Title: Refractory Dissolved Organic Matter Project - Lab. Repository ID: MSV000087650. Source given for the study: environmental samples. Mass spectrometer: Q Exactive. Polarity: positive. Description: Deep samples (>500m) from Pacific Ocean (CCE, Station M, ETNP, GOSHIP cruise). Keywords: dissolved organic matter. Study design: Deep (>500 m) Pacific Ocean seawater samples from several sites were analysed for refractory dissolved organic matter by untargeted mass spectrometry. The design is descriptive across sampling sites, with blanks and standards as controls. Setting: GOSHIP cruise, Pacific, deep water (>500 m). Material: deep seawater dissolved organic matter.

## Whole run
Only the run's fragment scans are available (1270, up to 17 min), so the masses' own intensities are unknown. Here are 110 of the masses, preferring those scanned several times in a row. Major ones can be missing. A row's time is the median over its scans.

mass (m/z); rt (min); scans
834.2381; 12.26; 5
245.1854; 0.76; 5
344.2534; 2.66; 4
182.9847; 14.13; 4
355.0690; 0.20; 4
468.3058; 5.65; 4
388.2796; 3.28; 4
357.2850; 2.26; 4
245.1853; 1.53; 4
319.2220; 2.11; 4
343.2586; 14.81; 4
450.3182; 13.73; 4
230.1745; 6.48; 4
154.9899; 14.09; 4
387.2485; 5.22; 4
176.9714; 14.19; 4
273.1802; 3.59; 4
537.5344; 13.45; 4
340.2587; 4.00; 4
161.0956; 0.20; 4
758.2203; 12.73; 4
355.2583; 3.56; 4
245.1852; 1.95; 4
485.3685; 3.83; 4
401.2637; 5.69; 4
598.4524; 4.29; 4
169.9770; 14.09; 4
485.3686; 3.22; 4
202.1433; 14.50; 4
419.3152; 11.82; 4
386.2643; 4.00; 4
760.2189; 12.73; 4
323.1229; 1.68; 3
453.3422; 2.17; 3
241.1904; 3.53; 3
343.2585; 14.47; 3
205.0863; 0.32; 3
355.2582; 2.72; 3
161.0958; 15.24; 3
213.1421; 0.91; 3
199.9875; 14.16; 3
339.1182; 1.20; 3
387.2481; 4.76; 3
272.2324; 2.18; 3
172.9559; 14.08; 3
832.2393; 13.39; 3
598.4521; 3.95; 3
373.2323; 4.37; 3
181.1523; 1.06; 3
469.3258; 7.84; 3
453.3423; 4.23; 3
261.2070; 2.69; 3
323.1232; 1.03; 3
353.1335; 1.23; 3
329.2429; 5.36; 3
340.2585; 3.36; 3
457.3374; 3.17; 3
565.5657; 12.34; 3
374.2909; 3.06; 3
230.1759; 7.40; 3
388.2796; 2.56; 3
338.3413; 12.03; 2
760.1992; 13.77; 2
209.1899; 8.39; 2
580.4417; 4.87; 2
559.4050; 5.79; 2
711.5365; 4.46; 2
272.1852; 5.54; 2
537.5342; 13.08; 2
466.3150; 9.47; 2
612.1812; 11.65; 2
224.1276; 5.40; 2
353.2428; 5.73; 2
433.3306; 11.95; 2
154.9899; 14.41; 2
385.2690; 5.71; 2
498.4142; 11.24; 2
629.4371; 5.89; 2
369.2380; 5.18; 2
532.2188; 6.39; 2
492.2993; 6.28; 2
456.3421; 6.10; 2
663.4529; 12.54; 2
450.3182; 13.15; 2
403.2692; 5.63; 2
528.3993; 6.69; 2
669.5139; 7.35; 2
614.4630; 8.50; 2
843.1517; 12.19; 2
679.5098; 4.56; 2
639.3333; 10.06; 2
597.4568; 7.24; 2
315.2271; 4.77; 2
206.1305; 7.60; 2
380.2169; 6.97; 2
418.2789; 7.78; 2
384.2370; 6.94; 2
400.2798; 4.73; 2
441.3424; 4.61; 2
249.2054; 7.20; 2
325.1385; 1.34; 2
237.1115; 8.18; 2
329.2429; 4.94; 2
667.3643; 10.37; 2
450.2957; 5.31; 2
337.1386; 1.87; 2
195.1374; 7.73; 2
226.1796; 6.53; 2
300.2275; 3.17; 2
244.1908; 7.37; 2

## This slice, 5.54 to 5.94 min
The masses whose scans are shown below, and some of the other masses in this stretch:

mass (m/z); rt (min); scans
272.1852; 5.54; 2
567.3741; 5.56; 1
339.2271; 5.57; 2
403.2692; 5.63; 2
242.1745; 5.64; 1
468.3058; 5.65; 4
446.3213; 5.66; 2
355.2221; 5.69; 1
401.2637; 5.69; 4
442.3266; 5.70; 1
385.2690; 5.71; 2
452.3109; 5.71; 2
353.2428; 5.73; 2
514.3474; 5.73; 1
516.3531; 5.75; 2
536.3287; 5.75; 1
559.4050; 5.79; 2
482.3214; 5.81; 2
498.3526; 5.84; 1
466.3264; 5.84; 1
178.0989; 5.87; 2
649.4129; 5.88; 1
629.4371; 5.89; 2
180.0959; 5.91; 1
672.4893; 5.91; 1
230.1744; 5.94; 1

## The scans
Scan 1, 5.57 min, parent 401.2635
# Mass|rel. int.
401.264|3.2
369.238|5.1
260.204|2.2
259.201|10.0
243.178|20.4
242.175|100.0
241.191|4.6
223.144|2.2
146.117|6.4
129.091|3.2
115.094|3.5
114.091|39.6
Likely formula C20H36N2O6 ([M+H]+, ion C20H37N2O6+). Estimated probability 0.99. Class: Fatty Acyls.
Assigned peaks: 114.091: C6H12NO+; 146.117: C7H16NO2+; 241.191: C13H25N2O2+; 242.175: C13H24NO3+; 259.201: C13H27N2O3+; 369.238: C19H33N2O5+ (CH4O lost); 401.264: C20H37N2O6+ (precursor)
Candidates for C20H36N2O6 [M+H]+, with the chance of each: COC(=O)CCCCCNC(=O)CCCCCNC(=O)CCCCC(=O)OC (in silico) (14%); none of these (86%)

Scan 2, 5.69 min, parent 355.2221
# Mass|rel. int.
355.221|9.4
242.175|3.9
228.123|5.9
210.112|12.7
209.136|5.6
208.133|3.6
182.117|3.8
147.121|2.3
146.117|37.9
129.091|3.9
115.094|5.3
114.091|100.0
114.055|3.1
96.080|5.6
Likely formula C18H30N2O5 ([M+H]+, ion C18H31N2O5+). Estimated probability 0.87.
Assigned peaks: 96.080: C6H10N+; 114.091: C6H12NO+; 146.117: C7H16NO2+; 210.112: C11H16NO3+; 228.123: C11H18NO4+; 355.221: C18H31N2O5+ (precursor)
Candidates for C18H30N2O5 [M+H]+, with the chance of each: COC(=O)CCCCCNC(=O)CCCCCN1C(=O)CC(C)C1=O (in silico) (11%); none of these (89%)

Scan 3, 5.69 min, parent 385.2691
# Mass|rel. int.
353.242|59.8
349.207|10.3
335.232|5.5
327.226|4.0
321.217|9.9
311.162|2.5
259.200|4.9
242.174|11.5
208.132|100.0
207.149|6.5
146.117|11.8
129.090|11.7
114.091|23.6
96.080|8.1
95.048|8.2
Likely formula C20H36N2O5 ([M+H]+, ion C20H37N2O5+). Estimated probability 0.86.
Assigned peaks: 95.048: C6H7O+; 96.080: C6H10N+; 114.091: C6H12NO+; 129.090: C7H13O2+; 146.117: C7H16NO2+; 207.149: C12H19N2O+; 208.132: C12H18NO2+; 242.174: C13H24NO3+; 259.200: C13H27N2O3+; 321.217: C18H29N2O3+; 327.226: C17H31N2O4+ (C3H6O lost); 335.232: C19H31N2O3+; 353.242: C19H33N2O4+ (CH4O lost)

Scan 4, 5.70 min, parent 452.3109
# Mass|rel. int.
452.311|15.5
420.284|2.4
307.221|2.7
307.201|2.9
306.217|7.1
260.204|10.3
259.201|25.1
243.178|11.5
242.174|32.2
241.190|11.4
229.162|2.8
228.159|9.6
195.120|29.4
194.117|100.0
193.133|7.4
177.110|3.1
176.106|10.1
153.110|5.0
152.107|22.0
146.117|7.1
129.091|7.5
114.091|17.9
Likely formula C24H41N3O5 ([M+H]+, ion C24H42N3O5+). Estimated probability 0.88.
Assigned peaks: 114.091: C6H12NO+; 129.091: C7H13O2+; 146.117: C7H16NO2+; 152.107: C9H14NO+; 176.106: C11H14NO+; 193.133: C11H17N2O+; 194.117: C11H16NO2+; 228.159: C12H22NO3+; 241.190: C13H25N2O2+; 242.174: C13H24NO3+; 259.201: C13H27N2O3+; 306.217: C17H28N3O2+; 452.311: C24H42N3O5+ (precursor)

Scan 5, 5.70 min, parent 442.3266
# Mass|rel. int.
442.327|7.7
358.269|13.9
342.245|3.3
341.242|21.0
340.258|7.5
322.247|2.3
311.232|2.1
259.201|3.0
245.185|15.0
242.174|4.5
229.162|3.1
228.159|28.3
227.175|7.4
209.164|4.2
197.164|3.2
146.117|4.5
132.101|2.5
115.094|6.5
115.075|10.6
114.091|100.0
Likely formula C23H43N3O5 ([M+H]+, ion C23H44N3O5+). Estimated probability 0.83.
Assigned peaks: 114.091: C6H12NO+; 115.075: C6H11O2+; 146.117: C7H16NO2+; 209.164: C12H21N2O+; 227.175: C12H23N2O2+; 228.159: C12H22NO3+; 242.174: C13H24NO3+; 245.185: C12H25N2O3+; 340.258: C18H34N3O3+; 341.242: C18H33N2O4+; 358.269: C18H36N3O4+ (C5H8O lost); 442.327: C23H44N3O5+ (precursor)

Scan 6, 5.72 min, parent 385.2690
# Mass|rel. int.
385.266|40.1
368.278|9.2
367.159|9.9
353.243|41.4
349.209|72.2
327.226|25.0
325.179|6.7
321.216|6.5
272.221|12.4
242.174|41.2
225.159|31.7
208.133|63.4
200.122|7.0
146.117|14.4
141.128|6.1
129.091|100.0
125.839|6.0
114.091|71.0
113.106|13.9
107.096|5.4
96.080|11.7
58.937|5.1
Likely formula C20H36N2O5 ([M+H]+, ion C20H37N2O5+). Estimated probability 0.74.
Assigned peaks: 96.080: C6H10N+; 113.106: C6H13N2+; 114.091: C6H12NO+; 129.091: C7H13O2+; 141.128: C9H17O+; 146.117: C7H16NO2+; 208.133: C12H18NO2+; 225.159: C12H21N2O2+; 242.174: C13H24NO3+; 272.221: C15H30NO3+; 321.216: C18H29N2O3+; 327.226: C17H31N2O4+ (C3H6O lost); 353.243: C19H33N2O4+ (CH4O lost); 385.266: C20H37N2O5+ (precursor)

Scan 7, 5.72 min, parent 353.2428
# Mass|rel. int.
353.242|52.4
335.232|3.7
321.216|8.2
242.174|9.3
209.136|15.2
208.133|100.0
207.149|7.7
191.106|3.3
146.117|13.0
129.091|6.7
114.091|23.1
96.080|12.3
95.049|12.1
The ion is C19H33N2O4+. Estimated probability 0.99. Class: Fatty Acyls.
Assigned peaks: 95.049: C6H7O+; 96.080: C6H10N+; 114.091: C6H12NO+; 129.091: C7H13O2+; 146.117: C7H16NO2+; 207.149: C12H19N2O+; 208.133: C12H18NO2+; 242.174: C13H24NO3+; 321.216: C18H29N2O3+ (CH4O lost); 353.242: C19H33N2O4+ (precursor)

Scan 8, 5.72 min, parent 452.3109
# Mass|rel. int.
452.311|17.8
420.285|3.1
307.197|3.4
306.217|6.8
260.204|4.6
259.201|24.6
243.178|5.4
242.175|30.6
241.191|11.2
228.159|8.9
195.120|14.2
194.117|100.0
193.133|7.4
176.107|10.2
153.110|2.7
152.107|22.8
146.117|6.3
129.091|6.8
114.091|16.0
Likely formula C24H41N3O5 ([M+H]+, ion C24H42N3O5+). Estimated probability 0.90.
Assigned peaks: 114.091: C6H12NO+; 129.091: C7H13O2+; 146.117: C7H16NO2+; 152.107: C9H14NO+; 176.107: C11H14NO+; 193.133: C11H17N2O+; 194.117: C11H16NO2+; 228.159: C12H22NO3+; 241.191: C13H25N2O2+; 242.175: C13H24NO3+; 259.201: C13H27N2O3+; 306.217: C17H28N3O2+; 452.311: C24H42N3O5+ (precursor)

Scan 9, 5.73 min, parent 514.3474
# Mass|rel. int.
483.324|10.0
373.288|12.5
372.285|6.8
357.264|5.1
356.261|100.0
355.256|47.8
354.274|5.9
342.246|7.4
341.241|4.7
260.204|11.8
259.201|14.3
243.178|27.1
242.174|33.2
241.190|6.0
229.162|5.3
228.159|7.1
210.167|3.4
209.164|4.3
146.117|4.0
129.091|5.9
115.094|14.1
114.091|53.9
Tentative composition C26H48N3O7+. This scan alone may not settle the call.

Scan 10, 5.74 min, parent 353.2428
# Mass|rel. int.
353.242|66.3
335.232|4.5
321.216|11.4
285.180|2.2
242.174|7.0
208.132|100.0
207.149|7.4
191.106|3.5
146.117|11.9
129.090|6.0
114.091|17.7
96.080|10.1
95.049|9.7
The ion is C19H33N2O4+. Estimated probability 0.99. Class: Fatty Acyls.
Assigned peaks: 95.049: C6H7O+; 96.080: C6H10N+; 114.091: C6H12NO+; 129.090: C7H13O2+; 146.117: C7H16NO2+; 207.149: C12H19N2O+; 208.132: C12H18NO2+; 242.174: C13H24NO3+; 321.216: C18H29N2O3+ (CH4O lost); 335.232: C19H31N2O3+ (H2O lost); 353.242: C19H33N2O4+ (precursor)

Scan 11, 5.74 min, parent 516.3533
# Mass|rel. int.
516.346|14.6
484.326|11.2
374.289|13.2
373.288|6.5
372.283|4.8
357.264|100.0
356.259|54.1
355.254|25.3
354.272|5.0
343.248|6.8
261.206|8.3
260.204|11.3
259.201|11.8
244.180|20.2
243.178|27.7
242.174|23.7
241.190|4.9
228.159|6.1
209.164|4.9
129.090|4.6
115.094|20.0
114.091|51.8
Precursor loses CH4O to 484.326. By mass alone: 114.091 C6H12NO+.

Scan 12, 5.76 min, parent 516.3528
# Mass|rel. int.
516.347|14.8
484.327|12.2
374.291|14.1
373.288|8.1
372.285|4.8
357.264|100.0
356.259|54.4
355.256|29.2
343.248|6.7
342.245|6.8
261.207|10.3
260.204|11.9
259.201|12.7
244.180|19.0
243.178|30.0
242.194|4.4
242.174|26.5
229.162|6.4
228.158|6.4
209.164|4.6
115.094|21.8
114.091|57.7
Precursor loses CH4O to 484.327. By mass alone: 114.091 C6H12NO+.

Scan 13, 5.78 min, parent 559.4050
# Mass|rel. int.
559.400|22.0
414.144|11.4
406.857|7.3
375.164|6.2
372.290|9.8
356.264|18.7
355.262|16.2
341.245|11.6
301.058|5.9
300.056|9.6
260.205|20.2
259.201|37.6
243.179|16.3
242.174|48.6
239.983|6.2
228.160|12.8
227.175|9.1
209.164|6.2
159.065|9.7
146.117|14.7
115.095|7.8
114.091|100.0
By mass alone: 146.117 C7H16NO2+, 114.091 C6H12NO+.

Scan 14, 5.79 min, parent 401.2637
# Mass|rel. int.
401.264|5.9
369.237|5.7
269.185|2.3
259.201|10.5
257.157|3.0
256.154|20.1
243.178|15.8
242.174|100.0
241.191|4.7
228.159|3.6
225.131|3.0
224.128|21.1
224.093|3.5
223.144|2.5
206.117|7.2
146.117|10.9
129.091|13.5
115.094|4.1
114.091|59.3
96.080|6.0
Likely formula C20H36N2O6 ([M+H]+, ion C20H37N2O6+). Estimated probability 0.98. Class: Fatty Acyls.
Assigned peaks: 96.080: C6H10N+; 114.091: C6H12NO+; 129.091: C7H13O2+; 146.117: C7H16NO2+; 206.117: C12H16NO2+; 224.128: C12H18NO3+; 241.191: C13H25N2O2+; 242.174: C13H24NO3+; 256.154: C13H22NO4+; 259.201: C13H27N2O3+; 369.237: C19H33N2O5+ (CH4O lost); 401.264: C20H37N2O6+ (precursor)
Candidates for C20H36N2O6 [M+H]+, with the chance of each: COC(=O)CCCCCNC(=O)CCCCCNC(=O)CCCCC(=O)OC (in silico) (14%); none of these (86%)

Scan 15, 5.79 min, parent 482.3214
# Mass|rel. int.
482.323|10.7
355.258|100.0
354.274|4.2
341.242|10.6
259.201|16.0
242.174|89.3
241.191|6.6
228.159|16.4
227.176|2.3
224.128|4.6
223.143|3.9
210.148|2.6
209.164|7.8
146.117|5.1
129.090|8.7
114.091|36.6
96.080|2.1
Likely formula C25H43N3O6 ([M+H]+, ion C25H44N3O6+). Estimated probability 0.85.
Assigned peaks: 114.091: C6H12NO+; 129.090: C7H13O2+; 146.117: C7H16NO2+; 209.164: C12H21N2O+; 224.128: C12H18NO3+; 228.159: C12H22NO3+; 241.191: C13H25N2O2+; 242.174: C13H24NO3+; 259.201: C13H27N2O3+; 341.242: C18H33N2O4+; 354.274: C19H36N3O3+; 355.258: C19H35N2O4+; 482.323: C25H44N3O6+ (precursor)

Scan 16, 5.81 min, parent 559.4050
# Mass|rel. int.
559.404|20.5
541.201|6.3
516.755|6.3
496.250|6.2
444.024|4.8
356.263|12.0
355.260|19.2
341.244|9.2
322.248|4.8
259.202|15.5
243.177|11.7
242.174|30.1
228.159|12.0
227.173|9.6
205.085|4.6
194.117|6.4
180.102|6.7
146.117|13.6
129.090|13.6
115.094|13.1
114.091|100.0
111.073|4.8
By mass alone: 146.117 C7H16NO2+, 129.090 C7H13O2+, 114.091 C6H12NO+.

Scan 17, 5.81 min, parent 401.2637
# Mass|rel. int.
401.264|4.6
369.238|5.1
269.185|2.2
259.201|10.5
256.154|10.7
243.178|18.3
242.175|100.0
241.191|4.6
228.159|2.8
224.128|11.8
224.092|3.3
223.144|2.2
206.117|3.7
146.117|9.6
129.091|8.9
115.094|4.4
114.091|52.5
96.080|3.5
Likely formula C20H36N2O6 ([M+H]+, ion C20H37N2O6+). Estimated probability 0.99. Class: Fatty Acyls.
Assigned peaks: 114.091: C6H12NO+; 129.091: C7H13O2+; 146.117: C7H16NO2+; 224.128: C12H18NO3+; 241.191: C13H25N2O2+; 242.175: C13H24NO3+; 256.154: C13H22NO4+; 259.201: C13H27N2O3+; 369.238: C19H33N2O5+ (CH4O lost); 401.264: C20H37N2O6+ (precursor)
Candidates for C20H36N2O6 [M+H]+, with the chance of each: COC(=O)CCCCCNC(=O)CCCCCNC(=O)CCCCC(=O)OC (in silico) (14%); none of these (86%)

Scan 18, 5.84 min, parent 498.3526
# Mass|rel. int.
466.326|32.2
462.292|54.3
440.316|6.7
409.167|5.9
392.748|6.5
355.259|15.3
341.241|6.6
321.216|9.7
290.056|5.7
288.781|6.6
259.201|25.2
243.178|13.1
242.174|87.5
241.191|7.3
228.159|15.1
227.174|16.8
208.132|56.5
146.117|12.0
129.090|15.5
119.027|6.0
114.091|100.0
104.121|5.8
Tentative composition C26H48N3O6+. Estimated probability 0.54.
Assigned peaks: 114.091: C6H12NO+; 129.090: C7H13O2+; 146.117: C7H16NO2+; 208.132: C12H18NO2+; 227.174: C12H23N2O2+; 228.159: C12H22NO3+; 241.191: C13H25N2O2+; 242.174: C13H24NO3+; 259.201: C13H27N2O3+; 321.216: C18H29N2O3+; 341.241: C18H33N2O4+; 466.326: C25H44N3O5+ (CH4O lost)

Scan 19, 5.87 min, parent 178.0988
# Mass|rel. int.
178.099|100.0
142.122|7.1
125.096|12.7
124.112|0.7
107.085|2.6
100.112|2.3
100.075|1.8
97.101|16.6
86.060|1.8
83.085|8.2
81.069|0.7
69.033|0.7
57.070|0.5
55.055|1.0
Tentatively 8-chlorooctanamide, NC(=O)CCCCCCCCl (C8H16ClNO, [M+H]+). Estimated probability 0.64. Class: Fatty Acyls.
Assigned peaks: 55.055: C4H7+; 69.033: C4H5O+; 83.085: C6H11+ (C2H6ClNO lost); 86.060: C4H8NO+ (C4H9Cl lost); 97.101: C7H13+ (CH4ClNO lost); 100.075: C5H10NO+ (C3H7Cl lost); 100.112: C6H14N+ (C2H3ClO lost); 124.112: C8H14N+; 142.122: C8H16NO+ (HCl lost); 178.099: C8H17ClNO+ (precursor)
Candidates for C8H16ClNO [M+H]+, with the chance of each: 8-chlorooctanamide, NC(=O)CCCCCCCCl (64%); none of these (36%)

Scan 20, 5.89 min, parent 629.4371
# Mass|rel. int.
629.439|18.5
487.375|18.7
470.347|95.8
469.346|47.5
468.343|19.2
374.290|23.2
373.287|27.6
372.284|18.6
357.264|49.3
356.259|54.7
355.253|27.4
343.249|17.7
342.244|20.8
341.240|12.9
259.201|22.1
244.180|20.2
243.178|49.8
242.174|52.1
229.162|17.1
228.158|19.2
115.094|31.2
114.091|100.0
Tentative composition C34H57N6O5+. Estimated probability 0.56.
Assigned peaks: 114.091: C6H12NO+; 228.158: C12H22NO3+; 242.174: C13H24NO3+; 259.201: C13H27N2O3+; 341.240: C16H31N5O3+•; 343.249: C22H33NO2+•; 357.264: C21H33N4O+; 372.284: C19H38N3O4+; 373.287: C28H37+; 374.290: C21H36N5O+; 468.343: C25H46N3O5+; 469.346: C23H45N6O4+; 470.347: C27H44N5O2+; 629.439: C34H57N6O5+ (precursor)

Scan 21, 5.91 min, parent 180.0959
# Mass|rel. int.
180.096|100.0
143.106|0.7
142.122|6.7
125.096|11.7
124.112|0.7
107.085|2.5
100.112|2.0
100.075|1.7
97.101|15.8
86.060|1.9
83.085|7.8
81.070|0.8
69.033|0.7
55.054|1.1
Tentatively 8-chlorooctanamide, NC(=O)CCCCCCCCl (C8H16ClNO, [M+H]+). The selected precursor is its M+2 isotope peak. Estimated probability 0.50.

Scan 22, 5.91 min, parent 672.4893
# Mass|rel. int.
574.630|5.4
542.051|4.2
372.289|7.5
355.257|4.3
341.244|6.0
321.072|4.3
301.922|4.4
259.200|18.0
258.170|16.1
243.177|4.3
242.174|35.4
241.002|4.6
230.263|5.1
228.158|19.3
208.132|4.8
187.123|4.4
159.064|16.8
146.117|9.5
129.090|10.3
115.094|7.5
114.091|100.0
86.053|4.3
By mass alone: 129.090 C7H13O2+, 114.091 C6H12NO+.

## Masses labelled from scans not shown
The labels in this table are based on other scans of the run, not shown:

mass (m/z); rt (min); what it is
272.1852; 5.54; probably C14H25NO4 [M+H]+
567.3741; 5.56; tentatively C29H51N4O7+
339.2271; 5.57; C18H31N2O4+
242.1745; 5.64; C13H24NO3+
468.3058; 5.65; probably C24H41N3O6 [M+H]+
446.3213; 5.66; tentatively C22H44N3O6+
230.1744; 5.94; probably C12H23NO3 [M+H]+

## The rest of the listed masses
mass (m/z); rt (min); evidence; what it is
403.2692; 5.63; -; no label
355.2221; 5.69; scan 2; probably C18H30N2O5 [M+H]+
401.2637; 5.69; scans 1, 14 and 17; probably C20H36N2O6 [M+H]+
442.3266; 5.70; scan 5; probably C23H43N3O5 [M+H]+
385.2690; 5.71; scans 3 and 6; probably C20H36N2O5 [M+H]+
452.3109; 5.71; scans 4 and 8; probably C24H41N3O5 [M+H]+
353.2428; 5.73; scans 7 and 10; C19H33N2O4+
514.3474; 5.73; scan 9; tentatively C26H48N3O7+
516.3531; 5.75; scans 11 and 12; no label
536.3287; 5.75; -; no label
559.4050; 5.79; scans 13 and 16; no label
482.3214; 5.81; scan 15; probably C25H43N3O6 [M+H]+
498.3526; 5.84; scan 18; tentatively C26H48N3O6+
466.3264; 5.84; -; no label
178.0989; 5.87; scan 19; tentatively 8-chlorooctanamide, C8H16ClNO [M+H]+
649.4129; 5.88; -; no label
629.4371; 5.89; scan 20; tentatively C34H57N6O5+
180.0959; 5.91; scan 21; perhaps an isotope peak of C8H17ClNO+
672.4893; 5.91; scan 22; no label